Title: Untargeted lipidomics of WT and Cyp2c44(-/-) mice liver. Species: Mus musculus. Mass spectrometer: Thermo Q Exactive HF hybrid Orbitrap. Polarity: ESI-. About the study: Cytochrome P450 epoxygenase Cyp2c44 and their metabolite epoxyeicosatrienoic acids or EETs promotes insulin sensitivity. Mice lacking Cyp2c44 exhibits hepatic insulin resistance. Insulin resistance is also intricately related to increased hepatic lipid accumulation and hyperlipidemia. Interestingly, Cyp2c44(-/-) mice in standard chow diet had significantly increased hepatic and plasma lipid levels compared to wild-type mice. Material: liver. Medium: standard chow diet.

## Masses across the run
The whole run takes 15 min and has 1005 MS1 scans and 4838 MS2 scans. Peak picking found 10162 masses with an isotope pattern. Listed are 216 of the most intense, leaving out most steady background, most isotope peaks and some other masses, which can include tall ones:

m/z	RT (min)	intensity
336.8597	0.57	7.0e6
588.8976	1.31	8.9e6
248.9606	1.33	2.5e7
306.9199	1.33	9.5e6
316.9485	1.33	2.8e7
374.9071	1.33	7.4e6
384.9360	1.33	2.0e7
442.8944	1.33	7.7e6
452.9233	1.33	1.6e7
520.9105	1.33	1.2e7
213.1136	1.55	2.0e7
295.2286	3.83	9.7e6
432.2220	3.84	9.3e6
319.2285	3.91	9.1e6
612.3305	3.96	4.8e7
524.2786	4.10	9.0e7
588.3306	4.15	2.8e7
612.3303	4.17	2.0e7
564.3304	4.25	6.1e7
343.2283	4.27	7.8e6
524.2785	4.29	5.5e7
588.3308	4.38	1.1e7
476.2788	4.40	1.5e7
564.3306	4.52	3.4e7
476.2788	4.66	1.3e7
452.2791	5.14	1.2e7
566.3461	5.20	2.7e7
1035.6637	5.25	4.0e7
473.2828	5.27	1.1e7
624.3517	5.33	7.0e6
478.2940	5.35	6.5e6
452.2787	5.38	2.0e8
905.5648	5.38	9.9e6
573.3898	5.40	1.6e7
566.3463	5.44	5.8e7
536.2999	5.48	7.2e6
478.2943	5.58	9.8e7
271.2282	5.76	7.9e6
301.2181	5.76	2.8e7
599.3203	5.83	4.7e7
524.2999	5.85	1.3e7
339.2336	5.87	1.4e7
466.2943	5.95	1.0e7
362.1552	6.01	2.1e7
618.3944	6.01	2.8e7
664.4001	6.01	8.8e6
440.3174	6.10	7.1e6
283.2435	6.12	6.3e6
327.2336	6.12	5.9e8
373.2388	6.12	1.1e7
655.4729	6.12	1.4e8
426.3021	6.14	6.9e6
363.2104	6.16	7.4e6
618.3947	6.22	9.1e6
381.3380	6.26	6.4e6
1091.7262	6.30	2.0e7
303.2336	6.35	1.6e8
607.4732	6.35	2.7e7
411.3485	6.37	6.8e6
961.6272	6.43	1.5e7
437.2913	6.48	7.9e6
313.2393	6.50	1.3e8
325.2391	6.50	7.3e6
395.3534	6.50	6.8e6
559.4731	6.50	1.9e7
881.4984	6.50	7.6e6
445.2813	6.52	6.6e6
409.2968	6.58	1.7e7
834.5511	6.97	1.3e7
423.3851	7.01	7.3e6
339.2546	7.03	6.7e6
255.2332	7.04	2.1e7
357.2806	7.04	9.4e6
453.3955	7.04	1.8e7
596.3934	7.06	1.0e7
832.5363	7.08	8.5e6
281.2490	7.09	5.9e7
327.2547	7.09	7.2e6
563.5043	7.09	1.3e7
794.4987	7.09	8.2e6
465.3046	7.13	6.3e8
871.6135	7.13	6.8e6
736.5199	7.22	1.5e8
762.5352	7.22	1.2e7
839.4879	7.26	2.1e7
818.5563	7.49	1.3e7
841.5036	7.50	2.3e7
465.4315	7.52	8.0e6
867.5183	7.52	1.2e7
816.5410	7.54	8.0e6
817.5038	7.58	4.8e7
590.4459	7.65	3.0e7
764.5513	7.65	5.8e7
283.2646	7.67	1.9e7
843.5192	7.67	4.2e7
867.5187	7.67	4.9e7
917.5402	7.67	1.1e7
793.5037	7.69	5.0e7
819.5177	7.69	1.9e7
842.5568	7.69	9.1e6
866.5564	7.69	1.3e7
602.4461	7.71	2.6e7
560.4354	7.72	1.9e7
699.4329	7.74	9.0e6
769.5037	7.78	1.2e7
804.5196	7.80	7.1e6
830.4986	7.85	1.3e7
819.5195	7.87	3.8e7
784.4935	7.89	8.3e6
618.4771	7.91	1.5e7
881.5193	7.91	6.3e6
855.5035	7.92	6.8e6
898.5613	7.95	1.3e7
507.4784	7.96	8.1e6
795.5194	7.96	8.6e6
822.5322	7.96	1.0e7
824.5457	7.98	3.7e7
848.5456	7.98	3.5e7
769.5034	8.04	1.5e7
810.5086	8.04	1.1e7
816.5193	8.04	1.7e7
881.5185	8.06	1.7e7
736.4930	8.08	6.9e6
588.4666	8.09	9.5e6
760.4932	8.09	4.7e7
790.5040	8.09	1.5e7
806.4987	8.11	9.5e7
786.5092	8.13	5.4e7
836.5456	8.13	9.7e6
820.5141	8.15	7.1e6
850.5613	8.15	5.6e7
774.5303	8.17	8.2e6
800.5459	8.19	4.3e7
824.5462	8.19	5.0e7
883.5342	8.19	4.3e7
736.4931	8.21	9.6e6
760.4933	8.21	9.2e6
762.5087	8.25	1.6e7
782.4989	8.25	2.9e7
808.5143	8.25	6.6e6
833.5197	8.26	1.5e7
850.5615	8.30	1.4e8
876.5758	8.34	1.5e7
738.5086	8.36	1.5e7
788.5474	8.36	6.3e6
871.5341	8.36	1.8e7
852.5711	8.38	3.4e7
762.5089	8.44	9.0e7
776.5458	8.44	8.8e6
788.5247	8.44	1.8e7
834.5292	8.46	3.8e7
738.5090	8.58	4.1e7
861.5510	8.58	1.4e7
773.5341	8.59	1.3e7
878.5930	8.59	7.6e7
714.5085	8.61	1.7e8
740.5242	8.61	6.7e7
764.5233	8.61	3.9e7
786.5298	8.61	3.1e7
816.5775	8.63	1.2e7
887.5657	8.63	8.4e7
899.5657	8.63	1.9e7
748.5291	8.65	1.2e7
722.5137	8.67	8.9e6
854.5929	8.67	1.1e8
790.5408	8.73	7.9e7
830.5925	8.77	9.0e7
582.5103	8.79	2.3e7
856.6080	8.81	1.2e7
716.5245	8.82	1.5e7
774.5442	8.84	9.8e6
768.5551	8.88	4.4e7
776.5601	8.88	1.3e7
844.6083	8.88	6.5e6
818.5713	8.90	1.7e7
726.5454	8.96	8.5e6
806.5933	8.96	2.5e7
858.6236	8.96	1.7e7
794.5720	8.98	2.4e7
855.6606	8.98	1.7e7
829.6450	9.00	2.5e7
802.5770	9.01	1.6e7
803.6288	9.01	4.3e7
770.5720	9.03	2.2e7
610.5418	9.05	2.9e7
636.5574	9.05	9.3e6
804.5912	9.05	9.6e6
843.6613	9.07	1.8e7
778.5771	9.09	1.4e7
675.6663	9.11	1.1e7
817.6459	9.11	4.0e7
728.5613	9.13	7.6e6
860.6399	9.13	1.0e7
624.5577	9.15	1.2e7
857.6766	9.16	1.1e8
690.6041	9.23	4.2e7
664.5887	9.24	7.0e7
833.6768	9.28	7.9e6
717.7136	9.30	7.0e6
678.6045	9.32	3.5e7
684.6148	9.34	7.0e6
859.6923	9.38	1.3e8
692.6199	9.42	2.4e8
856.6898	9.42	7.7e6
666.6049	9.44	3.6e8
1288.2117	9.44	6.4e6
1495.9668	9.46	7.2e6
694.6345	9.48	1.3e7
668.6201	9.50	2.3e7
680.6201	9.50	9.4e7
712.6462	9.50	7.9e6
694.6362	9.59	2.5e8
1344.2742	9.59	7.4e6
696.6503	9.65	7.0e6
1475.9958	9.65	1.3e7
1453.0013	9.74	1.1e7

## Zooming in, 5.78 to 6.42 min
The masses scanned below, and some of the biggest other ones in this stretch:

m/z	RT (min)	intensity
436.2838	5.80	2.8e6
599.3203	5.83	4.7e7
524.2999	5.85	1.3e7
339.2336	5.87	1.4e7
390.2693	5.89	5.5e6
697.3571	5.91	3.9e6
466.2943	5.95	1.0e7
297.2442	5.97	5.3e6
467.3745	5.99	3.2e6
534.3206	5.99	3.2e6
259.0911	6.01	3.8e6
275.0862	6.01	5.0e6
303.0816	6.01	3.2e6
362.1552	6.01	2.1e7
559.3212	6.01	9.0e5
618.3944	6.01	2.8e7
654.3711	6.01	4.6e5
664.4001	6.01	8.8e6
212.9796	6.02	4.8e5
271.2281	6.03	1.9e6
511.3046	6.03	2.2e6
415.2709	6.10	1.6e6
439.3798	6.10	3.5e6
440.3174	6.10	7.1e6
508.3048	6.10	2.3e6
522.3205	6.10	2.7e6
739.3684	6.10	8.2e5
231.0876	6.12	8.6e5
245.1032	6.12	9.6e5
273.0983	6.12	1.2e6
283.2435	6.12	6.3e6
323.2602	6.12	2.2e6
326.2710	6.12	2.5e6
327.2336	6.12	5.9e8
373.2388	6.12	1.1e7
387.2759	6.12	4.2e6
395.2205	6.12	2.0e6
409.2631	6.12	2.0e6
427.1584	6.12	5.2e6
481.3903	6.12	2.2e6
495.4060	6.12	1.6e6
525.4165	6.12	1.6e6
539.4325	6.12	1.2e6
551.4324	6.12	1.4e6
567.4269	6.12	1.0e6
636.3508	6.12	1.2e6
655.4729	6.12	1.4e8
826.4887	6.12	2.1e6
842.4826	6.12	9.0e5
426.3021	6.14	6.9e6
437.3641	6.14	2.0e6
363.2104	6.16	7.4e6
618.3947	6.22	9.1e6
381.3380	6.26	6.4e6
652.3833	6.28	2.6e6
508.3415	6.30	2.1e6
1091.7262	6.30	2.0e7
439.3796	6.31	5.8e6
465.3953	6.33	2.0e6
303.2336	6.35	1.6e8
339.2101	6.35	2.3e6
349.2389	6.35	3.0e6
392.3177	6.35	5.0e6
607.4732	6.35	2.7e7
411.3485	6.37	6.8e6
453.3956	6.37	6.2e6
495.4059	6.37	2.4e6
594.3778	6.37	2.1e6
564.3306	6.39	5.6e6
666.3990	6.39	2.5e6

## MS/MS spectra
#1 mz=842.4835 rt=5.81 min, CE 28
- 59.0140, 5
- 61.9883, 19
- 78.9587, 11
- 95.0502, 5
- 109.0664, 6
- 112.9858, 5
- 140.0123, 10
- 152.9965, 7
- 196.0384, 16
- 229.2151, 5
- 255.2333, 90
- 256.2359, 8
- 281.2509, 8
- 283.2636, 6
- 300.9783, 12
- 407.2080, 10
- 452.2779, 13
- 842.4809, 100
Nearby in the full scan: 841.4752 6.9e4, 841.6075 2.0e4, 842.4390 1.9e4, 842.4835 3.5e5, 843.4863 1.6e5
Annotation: Tentative composition C43H73NO13P-.
Peaks: m/z 59.0140 C2H3O2-; m/z 78.9587 O3P-; m/z 95.0502 C6H7O-; m/z 109.0664 C7H9O-; m/z 140.0123 C2H7NO4P-; m/z 152.9965 C3H6O5P-; m/z 196.0384 C5H11NO5P-; m/z 255.2333 C16H31O2-; m/z 283.2636 C18H35O2-; m/z 407.2080 C22H31O7-; m/z 452.2779 C21H43NO7P-; m/z 842.4809 C43H73NO13P- precursor

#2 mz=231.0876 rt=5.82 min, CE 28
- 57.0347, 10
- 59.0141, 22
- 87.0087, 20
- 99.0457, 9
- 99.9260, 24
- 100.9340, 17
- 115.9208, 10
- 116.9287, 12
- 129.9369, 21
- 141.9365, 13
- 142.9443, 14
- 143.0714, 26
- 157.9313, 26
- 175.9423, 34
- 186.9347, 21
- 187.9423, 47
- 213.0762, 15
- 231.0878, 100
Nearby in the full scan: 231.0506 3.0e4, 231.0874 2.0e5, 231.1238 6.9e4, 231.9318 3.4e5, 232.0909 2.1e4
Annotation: The ion is C10H15O6-. A better scan would help confirm this. Some main peaks are unassigned, so the spectrum may be mixed.

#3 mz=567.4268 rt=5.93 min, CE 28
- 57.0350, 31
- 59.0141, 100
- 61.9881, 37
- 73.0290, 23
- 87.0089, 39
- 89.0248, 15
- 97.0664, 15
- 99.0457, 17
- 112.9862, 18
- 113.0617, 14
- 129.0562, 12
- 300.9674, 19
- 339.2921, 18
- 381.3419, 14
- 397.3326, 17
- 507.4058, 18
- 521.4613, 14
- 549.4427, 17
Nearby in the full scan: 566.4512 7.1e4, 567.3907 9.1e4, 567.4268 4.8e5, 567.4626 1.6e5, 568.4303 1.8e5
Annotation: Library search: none. No formula scored well. Mass differences fit C2H4O2 to 507.4058. By mass alone: 129.0562 C6H9O3-, 99.0457 C5H7O2-, 97.0664 C6H9O-, 89.0248 C3H5O3-, 87.0089 C3H3O3-, 59.0141 C2H3O2-, 57.0350 C3H5O-.

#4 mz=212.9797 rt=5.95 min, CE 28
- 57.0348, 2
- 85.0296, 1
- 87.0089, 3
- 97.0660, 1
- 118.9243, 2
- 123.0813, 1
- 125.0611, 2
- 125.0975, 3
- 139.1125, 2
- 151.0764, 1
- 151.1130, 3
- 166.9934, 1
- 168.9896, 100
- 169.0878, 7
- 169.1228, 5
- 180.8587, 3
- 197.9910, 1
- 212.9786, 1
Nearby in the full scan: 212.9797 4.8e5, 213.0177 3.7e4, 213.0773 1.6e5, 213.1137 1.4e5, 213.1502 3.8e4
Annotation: Likely PFBA, O=C(O)C(F)(F)C(F)(F)C(F)(F)F or a close isomer (C4HF7O2, [M-H]-). Class: Alkyl halides.
Ranked candidates for C4HF7O2 [M-H]-: 0.49 PFBA, O=C(O)C(F)(F)C(F)(F)C(F)(F)F; 0.51 none of these
Peaks: m/z 168.9896 C3F7-; m/z 212.9786 C4F7O2- precursor

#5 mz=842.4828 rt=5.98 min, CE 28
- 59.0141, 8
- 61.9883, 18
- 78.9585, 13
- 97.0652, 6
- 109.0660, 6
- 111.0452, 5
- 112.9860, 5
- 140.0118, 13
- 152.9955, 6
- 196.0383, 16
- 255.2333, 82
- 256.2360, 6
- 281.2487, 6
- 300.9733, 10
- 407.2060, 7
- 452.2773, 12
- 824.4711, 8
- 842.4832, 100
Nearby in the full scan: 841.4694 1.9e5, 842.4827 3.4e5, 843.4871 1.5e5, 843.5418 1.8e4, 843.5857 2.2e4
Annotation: Tentative composition C43H73NO13P-.
Peaks: m/z 59.0141 C2H3O2-; m/z 78.9585 O3P-; m/z 97.0652 C6H9O-; m/z 109.0660 C7H9O-; m/z 111.0452 C6H7O2-; m/z 140.0118 C2H7NO4P-; m/z 152.9955 C3H6O5P-; m/z 196.0383 C5H11NO5P-; m/z 255.2333 C16H31O2-; m/z 281.2487 C18H33O2-; m/z 407.2060 C15H36O10P-; m/z 452.2773 C21H43NO7P-; m/z 824.4711 C43H71NO12P-; m/z 842.4832 C43H73NO13P- precursor

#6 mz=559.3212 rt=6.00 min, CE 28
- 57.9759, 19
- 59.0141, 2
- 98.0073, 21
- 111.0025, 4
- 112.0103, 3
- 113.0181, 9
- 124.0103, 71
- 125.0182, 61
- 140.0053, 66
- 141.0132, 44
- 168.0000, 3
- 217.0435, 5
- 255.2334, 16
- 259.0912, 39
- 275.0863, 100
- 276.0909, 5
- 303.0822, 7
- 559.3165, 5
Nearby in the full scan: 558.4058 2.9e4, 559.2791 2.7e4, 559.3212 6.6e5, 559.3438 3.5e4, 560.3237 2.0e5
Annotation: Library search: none. Formula candidates: C31H47N2O5S- 0.56. Top candidate: [M-H]- of C31H48N2O5S. Under C31H47N2O5S-: fragment formulas: 259.0912 C14H15N2OS-, 255.2334 C16H31O2-, 217.0435 C11H9N2OS-, 141.0132 C5H5N2OS-, 125.0182 C5H5N2S-, 113.0181 C4H5N2S-, 98.0073 C4H4NS-, 57.9759 CNS-.

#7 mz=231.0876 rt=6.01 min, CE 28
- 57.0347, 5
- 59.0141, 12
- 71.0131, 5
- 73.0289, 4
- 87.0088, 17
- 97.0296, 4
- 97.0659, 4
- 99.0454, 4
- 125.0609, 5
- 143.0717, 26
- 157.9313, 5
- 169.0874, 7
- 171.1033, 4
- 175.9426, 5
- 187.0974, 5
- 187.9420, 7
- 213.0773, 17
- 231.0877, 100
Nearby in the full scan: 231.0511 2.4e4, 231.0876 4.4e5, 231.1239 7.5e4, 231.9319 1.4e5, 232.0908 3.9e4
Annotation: The ion is C10H15O6-.
Peaks: m/z 57.0347 C3H5O-; m/z 59.0141 C2H3O2-; m/z 71.0131 C3H3O2-; m/z 73.0289 C3H5O2-; m/z 87.0088 C3H3O3-; m/z 97.0296 C5H5O2-; m/z 97.0659 C6H9O-; m/z 99.0454 C5H7O2-; m/z 125.0609 C7H9O2-; m/z 143.0717 C7H11O3-; m/z 169.0874 C9H13O3-; m/z 187.0974 C9H15O4-; m/z 213.0773 C10H13O5-; m/z 231.0877 C10H15O6- precursor

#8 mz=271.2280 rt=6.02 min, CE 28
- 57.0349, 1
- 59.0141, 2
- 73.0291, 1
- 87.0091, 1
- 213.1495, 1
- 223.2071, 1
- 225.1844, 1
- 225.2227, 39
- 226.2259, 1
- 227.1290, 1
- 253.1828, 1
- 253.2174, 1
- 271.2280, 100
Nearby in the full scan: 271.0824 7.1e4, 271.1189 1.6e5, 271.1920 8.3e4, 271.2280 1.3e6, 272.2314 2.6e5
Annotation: The ion is C16H31O3-. Class: Fatty Acyls.
Peaks: m/z 59.0141 C2H3O2-; m/z 225.2227 C15H29O-; m/z 271.2280 C16H31O3- precursor

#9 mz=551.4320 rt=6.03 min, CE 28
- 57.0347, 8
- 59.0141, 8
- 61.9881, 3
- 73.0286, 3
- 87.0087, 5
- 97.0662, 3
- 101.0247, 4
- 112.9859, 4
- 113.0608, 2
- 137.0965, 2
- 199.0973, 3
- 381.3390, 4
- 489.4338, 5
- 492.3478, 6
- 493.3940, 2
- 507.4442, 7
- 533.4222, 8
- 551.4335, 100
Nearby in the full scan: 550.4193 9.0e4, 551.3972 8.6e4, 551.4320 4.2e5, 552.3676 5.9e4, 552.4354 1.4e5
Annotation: The ion is C33H59O6-.
Peaks: m/z 57.0347 C3H5O-; m/z 59.0141 C2H3O2-; m/z 73.0286 C3H5O2-; m/z 87.0087 C3H3O3-; m/z 97.0662 C6H9O-; m/z 101.0247 C4H5O3-; m/z 113.0608 C6H9O2-; m/z 137.0965 C9H13O-; m/z 199.0973 C10H15O4-; m/z 381.3390 C24H45O3-; m/z 489.4338 C32H57O3-; m/z 507.4442 C32H59O4-; m/z 533.4222 C33H57O5-; m/z 551.4335 C33H59O6- precursor

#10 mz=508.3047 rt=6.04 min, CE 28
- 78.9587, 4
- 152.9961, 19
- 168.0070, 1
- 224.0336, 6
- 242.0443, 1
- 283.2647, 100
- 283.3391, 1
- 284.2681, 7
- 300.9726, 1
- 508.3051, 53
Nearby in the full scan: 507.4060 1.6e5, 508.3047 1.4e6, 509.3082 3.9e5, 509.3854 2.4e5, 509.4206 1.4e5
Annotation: Likely formula C28H43NO3 ([M-H+HCOONa]-, ion C29H43NNaO5-). Another ion of the same compound would help confirm this.
Peaks: m/z 224.0336 C11H7NNaO3-; m/z 283.2647 C18H35O2-; m/z 508.3051 C29H43NNaO5- precursor

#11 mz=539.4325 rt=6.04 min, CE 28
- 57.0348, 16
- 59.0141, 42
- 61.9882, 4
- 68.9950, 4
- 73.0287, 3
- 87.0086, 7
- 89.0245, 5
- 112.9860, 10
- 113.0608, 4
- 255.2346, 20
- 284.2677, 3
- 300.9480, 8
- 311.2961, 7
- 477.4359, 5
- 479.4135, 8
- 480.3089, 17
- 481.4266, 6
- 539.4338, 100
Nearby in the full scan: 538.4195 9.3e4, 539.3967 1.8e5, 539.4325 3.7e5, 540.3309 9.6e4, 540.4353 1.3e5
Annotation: The ion is C32H59O6-.
Peaks: m/z 57.0348 C3H5O-; m/z 59.0141 C2H3O2-; m/z 73.0287 C3H5O2-; m/z 87.0086 C3H3O3-; m/z 89.0245 C3H5O3-; m/z 113.0608 C6H9O2-; m/z 311.2961 C20H39O2-; m/z 481.4266 C30H57O4-; m/z 539.4338 C32H59O6- precursor

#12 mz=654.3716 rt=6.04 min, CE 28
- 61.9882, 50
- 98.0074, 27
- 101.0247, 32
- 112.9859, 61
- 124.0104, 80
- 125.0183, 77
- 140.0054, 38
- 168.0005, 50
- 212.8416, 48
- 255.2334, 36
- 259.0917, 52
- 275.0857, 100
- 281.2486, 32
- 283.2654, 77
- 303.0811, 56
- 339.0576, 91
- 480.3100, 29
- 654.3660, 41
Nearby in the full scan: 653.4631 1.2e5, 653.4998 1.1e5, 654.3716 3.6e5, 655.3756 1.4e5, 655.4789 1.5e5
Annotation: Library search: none. No formula scored well. By mass alone: 101.0247 C4H5O3-.

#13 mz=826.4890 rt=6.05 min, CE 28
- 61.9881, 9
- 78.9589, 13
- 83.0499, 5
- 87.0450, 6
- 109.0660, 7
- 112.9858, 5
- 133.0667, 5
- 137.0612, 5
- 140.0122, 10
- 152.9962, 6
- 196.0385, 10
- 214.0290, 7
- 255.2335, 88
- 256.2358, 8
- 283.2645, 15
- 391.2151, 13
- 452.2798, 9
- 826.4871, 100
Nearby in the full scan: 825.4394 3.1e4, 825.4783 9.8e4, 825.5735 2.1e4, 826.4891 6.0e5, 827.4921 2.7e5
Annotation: A weak lead: PE 38:6;O4, C43H74NO12P, [M-H]-.
Peaks: m/z 78.9589 O3P-; m/z 83.0499 C5H7O-; m/z 87.0450 C4H7O2-; m/z 109.0660 C7H9O-; m/z 133.0667 C9H9O-; m/z 137.0612 C8H9O2-; m/z 140.0122 C2H7NO4P-; m/z 152.9962 C3H6O5P-; m/z 196.0385 C5H11NO5P-; m/z 255.2335 C16H31O2-; m/z 283.2645 C18H35O2-; m/z 826.4871 C43H73NO12P- precursor

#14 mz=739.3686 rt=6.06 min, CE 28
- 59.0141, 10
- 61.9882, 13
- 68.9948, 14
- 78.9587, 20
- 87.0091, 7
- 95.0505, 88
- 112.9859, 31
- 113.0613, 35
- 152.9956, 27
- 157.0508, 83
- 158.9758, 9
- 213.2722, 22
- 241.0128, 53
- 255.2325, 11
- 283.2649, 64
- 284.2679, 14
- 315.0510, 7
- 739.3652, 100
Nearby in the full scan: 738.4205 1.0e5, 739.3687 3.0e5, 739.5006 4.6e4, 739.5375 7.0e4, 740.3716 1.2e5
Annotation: Tentative composition C34H60O15P-.
Peaks: m/z 59.0141 C2H3O2-; m/z 78.9587 O3P-; m/z 87.0091 C3H3O3-; m/z 95.0505 C6H7O-; m/z 113.0613 C6H9O2-; m/z 152.9956 C3H6O5P-; m/z 157.0508 C7H9O4-; m/z 241.0128 C6H10O8P-; m/z 255.2325 C16H31O2-; m/z 283.2649 C18H35O2-; m/z 315.0510 C16H11O7-; m/z 739.3652 C34H60O15P- precursor

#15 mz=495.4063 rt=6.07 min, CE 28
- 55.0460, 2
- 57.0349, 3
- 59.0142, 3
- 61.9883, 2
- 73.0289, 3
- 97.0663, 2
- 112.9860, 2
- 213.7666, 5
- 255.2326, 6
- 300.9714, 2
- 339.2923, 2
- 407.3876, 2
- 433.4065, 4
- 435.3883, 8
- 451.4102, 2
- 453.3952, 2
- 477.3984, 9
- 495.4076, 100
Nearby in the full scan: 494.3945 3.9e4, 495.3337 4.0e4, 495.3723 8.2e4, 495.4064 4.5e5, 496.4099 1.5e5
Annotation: The ion is C30H55O5-.

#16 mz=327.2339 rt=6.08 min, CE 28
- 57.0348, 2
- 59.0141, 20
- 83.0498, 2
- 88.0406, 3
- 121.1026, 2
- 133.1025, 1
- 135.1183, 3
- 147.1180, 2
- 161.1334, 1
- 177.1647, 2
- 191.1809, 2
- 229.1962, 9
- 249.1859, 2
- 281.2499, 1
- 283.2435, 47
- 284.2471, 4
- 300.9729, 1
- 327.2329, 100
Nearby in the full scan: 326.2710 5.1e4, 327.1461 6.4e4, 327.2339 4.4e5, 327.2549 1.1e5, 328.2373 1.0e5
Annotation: Lipid FA 22:6 (C22H32O2, [M-H]-), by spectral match.
Peaks: m/z 57.0348 C3H5O-; m/z 59.0141 C2H3O2-; m/z 83.0498 C5H7O-; m/z 121.1026 C9H13-; m/z 133.1025 C10H13-; m/z 135.1183 C10H15-; m/z 147.1180 C11H15-; m/z 161.1334 C12H17-; m/z 177.1647 C13H21-; m/z 191.1809 C14H23-; m/z 229.1962 C17H25-; m/z 249.1859 C16H25O2-; m/z 283.2435 C21H31-; m/z 327.2329 C22H31O2- precursor

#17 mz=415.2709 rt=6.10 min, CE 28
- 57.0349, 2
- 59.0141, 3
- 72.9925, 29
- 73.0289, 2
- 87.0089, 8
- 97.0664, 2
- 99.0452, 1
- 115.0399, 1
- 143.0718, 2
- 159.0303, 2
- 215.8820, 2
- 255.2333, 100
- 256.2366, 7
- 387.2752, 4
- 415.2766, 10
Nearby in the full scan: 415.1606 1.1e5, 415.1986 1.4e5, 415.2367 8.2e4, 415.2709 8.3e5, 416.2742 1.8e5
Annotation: Tentative composition C22H39O7-.
Peaks: m/z 72.9925 C2HO3-; m/z 87.0089 C3H3O3-; m/z 255.2333 C16H31O2-; m/z 387.2752 C21H39O6-

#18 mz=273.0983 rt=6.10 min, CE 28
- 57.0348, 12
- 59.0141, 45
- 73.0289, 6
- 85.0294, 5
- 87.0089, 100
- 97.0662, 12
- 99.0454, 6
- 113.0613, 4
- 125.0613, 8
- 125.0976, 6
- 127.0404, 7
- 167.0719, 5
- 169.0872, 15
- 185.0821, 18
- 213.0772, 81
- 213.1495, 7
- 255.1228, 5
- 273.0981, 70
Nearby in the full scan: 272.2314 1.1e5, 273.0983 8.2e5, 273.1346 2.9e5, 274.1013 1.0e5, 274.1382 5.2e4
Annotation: The ion is C12H17O7-.
Peaks: m/z 57.0348 C3H5O-; m/z 59.0141 C2H3O2-; m/z 73.0289 C3H5O2-; m/z 85.0294 C4H5O2-; m/z 87.0089 C3H3O3-; m/z 97.0662 C6H9O-; m/z 99.0454 C5H7O2-; m/z 113.0613 C6H9O2-; m/z 125.0613 C7H9O2-; m/z 125.0976 C8H13O-; m/z 127.0404 C6H7O3-; m/z 167.0719 C9H11O3-; m/z 169.0872 C9H13O3-; m/z 185.0821 C9H13O4-; m/z 213.0772 C10H13O5-; m/z 273.0981 C12H17O7- precursor

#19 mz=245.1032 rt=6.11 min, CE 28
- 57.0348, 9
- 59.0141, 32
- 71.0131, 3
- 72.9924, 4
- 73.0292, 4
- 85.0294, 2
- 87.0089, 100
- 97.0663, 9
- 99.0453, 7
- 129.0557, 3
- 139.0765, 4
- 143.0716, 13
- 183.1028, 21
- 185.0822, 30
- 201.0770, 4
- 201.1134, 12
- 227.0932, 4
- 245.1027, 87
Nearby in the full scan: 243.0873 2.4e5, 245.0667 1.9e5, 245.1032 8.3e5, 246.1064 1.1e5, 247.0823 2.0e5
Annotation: The ion is C11H17O6-.
Peaks: m/z 57.0348 C3H5O-; m/z 59.0141 C2H3O2-; m/z 72.9924 C2HO3-; m/z 73.0292 C3H5O2-; m/z 87.0089 C3H3O3-; m/z 97.0663 C6H9O-; m/z 99.0453 C5H7O2-; m/z 143.0716 C7H11O3-; m/z 183.1028 C10H15O3-; m/z 185.0822 C9H13O4-; m/z 201.0770 C9H13O5-; m/z 201.1134 C10H17O4-; m/z 245.1027 C11H17O6- precursor

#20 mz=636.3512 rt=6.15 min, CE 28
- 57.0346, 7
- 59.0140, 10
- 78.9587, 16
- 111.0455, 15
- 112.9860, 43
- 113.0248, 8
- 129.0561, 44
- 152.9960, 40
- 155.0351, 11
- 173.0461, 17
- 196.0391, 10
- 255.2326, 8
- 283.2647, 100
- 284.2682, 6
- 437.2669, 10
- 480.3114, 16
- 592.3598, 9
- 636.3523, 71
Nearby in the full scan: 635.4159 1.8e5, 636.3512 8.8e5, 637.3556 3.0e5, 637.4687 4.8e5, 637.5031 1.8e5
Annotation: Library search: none. No formula scored well. By mass alone: 129.0561 C6H9O3-, 113.0248 C5H5O3-, 111.0455 C6H7O2-, 59.0140 C2H3O2-, 57.0346 C3H5O-.

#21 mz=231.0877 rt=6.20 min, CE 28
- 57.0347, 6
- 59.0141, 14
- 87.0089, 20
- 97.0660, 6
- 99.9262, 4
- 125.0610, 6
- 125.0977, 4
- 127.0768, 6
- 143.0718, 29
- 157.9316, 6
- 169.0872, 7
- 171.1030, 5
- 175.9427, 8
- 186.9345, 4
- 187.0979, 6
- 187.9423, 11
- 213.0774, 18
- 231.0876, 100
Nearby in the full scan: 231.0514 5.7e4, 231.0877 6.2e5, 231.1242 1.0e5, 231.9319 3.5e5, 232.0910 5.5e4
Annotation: The ion is C10H15O6-.
Peaks: m/z 57.0347 C3H5O-; m/z 59.0141 C2H3O2-; m/z 87.0089 C3H3O3-; m/z 97.0660 C6H9O-; m/z 125.0610 C7H9O2-; m/z 125.0977 C8H13O-; m/z 127.0768 C7H11O2-; m/z 143.0718 C7H11O3-; m/z 169.0872 C9H13O3-; m/z 187.0979 C9H15O4-; m/z 213.0774 C10H13O5-; m/z 231.0876 C10H15O6- precursor

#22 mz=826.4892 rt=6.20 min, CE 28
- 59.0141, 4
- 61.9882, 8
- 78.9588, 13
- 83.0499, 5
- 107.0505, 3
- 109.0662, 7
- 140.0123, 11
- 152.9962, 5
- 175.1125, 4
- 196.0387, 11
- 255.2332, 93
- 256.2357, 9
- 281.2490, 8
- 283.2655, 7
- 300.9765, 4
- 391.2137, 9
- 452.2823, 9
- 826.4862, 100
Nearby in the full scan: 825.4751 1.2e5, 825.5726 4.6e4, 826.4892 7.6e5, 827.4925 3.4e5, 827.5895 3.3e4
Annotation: A weak lead: PE 38:6;O4, C43H74NO12P, [M-H]-.
Peaks: m/z 59.0141 C2H3O2-; m/z 78.9588 O3P-; m/z 83.0499 C5H7O-; m/z 109.0662 C7H9O-; m/z 140.0123 C2H7NO4P-; m/z 152.9962 C3H6O5P-; m/z 175.1125 C12H15O-; m/z 196.0387 C5H11NO5P-; m/z 255.2332 C16H31O2-; m/z 281.2490 C18H33O2-; m/z 283.2655 C18H35O2-; m/z 300.9765 C10H6O9P-; m/z 391.2137 C22H31O6-; m/z 452.2823 C28H38NO4-; m/z 826.4862 C43H73NO12P- precursor

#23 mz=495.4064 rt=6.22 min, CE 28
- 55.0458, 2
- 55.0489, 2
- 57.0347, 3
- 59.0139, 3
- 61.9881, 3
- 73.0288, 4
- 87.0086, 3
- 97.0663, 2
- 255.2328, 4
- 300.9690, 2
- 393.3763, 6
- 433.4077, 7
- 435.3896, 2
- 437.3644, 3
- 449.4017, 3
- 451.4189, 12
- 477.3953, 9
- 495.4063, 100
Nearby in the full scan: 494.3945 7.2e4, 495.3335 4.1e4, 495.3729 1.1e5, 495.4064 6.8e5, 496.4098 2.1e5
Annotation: The ion is C30H55O5-.

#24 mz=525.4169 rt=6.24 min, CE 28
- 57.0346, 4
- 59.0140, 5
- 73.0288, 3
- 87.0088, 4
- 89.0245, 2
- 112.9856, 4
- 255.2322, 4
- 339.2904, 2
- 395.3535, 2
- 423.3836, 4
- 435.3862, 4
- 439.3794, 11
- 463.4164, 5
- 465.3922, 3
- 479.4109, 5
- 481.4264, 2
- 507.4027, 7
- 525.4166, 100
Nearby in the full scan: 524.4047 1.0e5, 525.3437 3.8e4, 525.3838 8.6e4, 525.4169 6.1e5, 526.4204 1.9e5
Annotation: Tentative composition C31H57O6-.
Peaks: m/z 57.0346 C3H5O-; m/z 59.0140 C2H3O2-; m/z 73.0288 C3H5O2-; m/z 87.0088 C3H3O3-; m/z 89.0245 C3H5O3-; m/z 339.2904 C21H39O3-; m/z 395.3535 C25H47O3-; m/z 423.3836 C27H51O3-; m/z 435.3862 C28H51O3-; m/z 439.3794 C27H51O4-; m/z 463.4164 C30H55O3-; m/z 479.4109 C30H55O4-; m/z 481.4264 C30H57O4-; m/z 525.4166 C31H57O6- precursor

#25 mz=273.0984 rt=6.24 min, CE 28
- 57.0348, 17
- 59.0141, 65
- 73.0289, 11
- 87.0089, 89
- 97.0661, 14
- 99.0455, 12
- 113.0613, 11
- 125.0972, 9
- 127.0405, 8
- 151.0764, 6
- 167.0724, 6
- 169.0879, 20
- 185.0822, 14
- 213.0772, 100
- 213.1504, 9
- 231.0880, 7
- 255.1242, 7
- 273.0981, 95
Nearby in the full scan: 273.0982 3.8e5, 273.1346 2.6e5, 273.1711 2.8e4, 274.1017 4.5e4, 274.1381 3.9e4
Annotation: The ion is C12H17O7-.
Peaks: m/z 57.0348 C3H5O-; m/z 59.0141 C2H3O2-; m/z 73.0289 C3H5O2-; m/z 87.0089 C3H3O3-; m/z 97.0661 C6H9O-; m/z 99.0455 C5H7O2-; m/z 113.0613 C6H9O2-; m/z 125.0972 C8H13O-; m/z 127.0405 C6H7O3-; m/z 151.0764 C9H11O2-; m/z 167.0724 C9H11O3-; m/z 169.0879 C9H13O3-; m/z 185.0822 C9H13O4-; m/z 213.0772 C10H13O5-; m/z 231.0880 C10H15O6-; m/z 273.0981 C12H17O7- precursor

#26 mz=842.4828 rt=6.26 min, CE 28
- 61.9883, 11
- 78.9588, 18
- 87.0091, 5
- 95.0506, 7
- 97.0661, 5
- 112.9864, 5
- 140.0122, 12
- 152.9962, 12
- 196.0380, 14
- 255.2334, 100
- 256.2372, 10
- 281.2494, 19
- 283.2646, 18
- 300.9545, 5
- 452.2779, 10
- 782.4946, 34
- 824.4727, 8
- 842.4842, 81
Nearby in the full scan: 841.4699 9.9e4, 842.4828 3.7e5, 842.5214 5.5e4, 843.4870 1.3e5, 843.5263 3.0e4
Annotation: Tentative composition C43H73NO13P-.
Peaks: m/z 78.9588 O3P-; m/z 87.0091 C3H3O3-; m/z 95.0506 C6H7O-; m/z 97.0661 C6H9O-; m/z 140.0122 C2H7NO4P-; m/z 152.9962 C3H6O5P-; m/z 196.0380 C5H11NO5P-; m/z 255.2334 C16H31O2-; m/z 281.2494 C18H33O2-; m/z 283.2646 C18H35O2-; m/z 452.2779 C21H43NO7P-; m/z 824.4727 C43H71NO12P-; m/z 842.4842 C43H73NO13P- precursor

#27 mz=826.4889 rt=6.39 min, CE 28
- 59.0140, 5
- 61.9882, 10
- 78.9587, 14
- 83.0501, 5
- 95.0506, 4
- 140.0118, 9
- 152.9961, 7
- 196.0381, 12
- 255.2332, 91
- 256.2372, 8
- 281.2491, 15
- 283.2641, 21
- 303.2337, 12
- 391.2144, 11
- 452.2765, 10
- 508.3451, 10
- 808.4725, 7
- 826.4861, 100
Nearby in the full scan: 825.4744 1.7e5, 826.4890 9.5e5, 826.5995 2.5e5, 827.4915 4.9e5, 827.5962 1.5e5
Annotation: The ion is C43H73NO12P-.
Peaks: m/z 59.0140 C2H3O2-; m/z 78.9587 O3P-; m/z 83.0501 C5H7O-; m/z 95.0506 C6H7O-; m/z 140.0118 C2H7NO4P-; m/z 152.9961 C3H6O5P-; m/z 196.0381 C5H11NO5P-; m/z 255.2332 C16H31O2-; m/z 281.2491 C18H33O2-; m/z 283.2641 C18H35O2-; m/z 303.2337 C20H31O2-; m/z 391.2144 C22H31O6-; m/z 508.3451 C32H46NO4-; m/z 826.4861 C43H73NO12P- precursor

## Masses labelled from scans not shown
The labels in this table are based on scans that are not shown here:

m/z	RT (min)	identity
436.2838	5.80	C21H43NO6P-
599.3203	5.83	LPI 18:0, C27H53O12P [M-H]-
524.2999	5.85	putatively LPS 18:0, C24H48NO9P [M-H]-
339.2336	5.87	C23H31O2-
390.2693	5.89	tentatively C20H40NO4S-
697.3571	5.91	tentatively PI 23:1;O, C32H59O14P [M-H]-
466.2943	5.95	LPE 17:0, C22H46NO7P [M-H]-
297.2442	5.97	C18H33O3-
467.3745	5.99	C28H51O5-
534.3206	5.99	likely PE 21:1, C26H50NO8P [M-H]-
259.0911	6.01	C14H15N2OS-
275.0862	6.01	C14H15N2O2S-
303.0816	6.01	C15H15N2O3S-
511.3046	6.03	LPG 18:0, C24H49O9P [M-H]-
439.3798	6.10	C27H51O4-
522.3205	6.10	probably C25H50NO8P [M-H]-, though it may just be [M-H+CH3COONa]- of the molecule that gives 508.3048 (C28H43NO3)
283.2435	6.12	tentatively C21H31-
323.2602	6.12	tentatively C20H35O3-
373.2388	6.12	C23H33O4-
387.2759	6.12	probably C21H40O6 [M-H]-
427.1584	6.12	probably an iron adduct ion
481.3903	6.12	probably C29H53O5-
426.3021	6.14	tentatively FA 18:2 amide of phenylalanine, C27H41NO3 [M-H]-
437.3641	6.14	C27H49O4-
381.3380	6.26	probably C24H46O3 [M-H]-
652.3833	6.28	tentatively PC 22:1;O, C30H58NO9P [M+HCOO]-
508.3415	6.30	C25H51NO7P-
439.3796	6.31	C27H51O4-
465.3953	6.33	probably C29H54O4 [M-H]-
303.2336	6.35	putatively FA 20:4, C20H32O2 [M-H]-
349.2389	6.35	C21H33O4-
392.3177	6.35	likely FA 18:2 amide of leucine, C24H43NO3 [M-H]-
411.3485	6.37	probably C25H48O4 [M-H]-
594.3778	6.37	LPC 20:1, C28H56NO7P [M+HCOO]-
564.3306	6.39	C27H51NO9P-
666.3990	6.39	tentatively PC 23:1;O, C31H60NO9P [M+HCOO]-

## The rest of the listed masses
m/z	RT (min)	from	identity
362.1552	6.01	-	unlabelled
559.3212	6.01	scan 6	unlabelled
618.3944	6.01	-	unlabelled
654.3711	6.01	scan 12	unlabelled
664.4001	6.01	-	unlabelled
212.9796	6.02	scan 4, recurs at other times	likely PFBA or an isomer, C4HF7O2 [M-H]-, usually a lab contaminant (perhaps background, or a peak's tail)
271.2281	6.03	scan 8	C16H31O3-
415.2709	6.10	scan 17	tentatively C22H39O7-
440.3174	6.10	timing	probably [M-H]- of the molecule that gives 508.3048 (C28H43NO3)
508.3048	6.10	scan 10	probably C28H43NO3 [M-H+HCOONa]-
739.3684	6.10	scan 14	tentatively C34H60O15P-
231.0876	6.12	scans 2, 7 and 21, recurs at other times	probably C10H15O6- (the spectrum may be mixed) (perhaps background, or a peak's tail)
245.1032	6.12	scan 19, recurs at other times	C11H17O6- (perhaps background, or a peak's tail)
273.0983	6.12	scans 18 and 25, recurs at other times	C12H17O7- (perhaps background, or a peak's tail)
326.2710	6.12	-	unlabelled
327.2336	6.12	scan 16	putatively FA 22:6, C22H32O2 [M-H]-
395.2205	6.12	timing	probably [M-H+HCOONa]- of the molecule that gives 327.2336 (putatively FA 22:6)
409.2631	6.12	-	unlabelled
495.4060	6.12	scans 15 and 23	probably C30H55O5-
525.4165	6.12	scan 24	tentatively C31H57O6-
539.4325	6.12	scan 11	C32H59O6-
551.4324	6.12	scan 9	C33H59O6-
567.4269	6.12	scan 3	unlabelled
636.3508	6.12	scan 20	unlabelled
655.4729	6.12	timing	probably [2M-H]- of the molecule that gives 327.2336 (putatively FA 22:6)
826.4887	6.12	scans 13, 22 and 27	tentatively PE 38:6;O4, C43H74NO12P [M-H]-
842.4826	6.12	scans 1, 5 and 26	tentatively C43H73NO13P-
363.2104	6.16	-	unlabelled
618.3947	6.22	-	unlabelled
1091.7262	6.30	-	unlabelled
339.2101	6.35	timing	probably [M+Cl]- of the molecule that gives 303.2336 (putatively FA 20:4)
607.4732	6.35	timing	probably [2M-H]- of the molecule that gives 303.2336 (putatively FA 20:4)
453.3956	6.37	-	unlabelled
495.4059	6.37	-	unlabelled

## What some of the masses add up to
- At 6.10 min, 2 masses probably come from one molecule, C28H43NO3: 508.3048 [M-H+HCOONa]- and 440.3174 [M-H]-.
- At 6.12 min, 3 masses probably come from one molecule, putatively FA 22:6 (C22H32O2): 327.2336 [M-H]-, 395.2205 [M-H+HCOONa]- and 655.4729 [2M-H]-.
- At 6.35 min, 3 masses probably come from one molecule, putatively FA 20:4 (C20H32O2): 303.2336 [M-H]-, 339.2101 [M+Cl]- and 607.4732 [2M-H]-.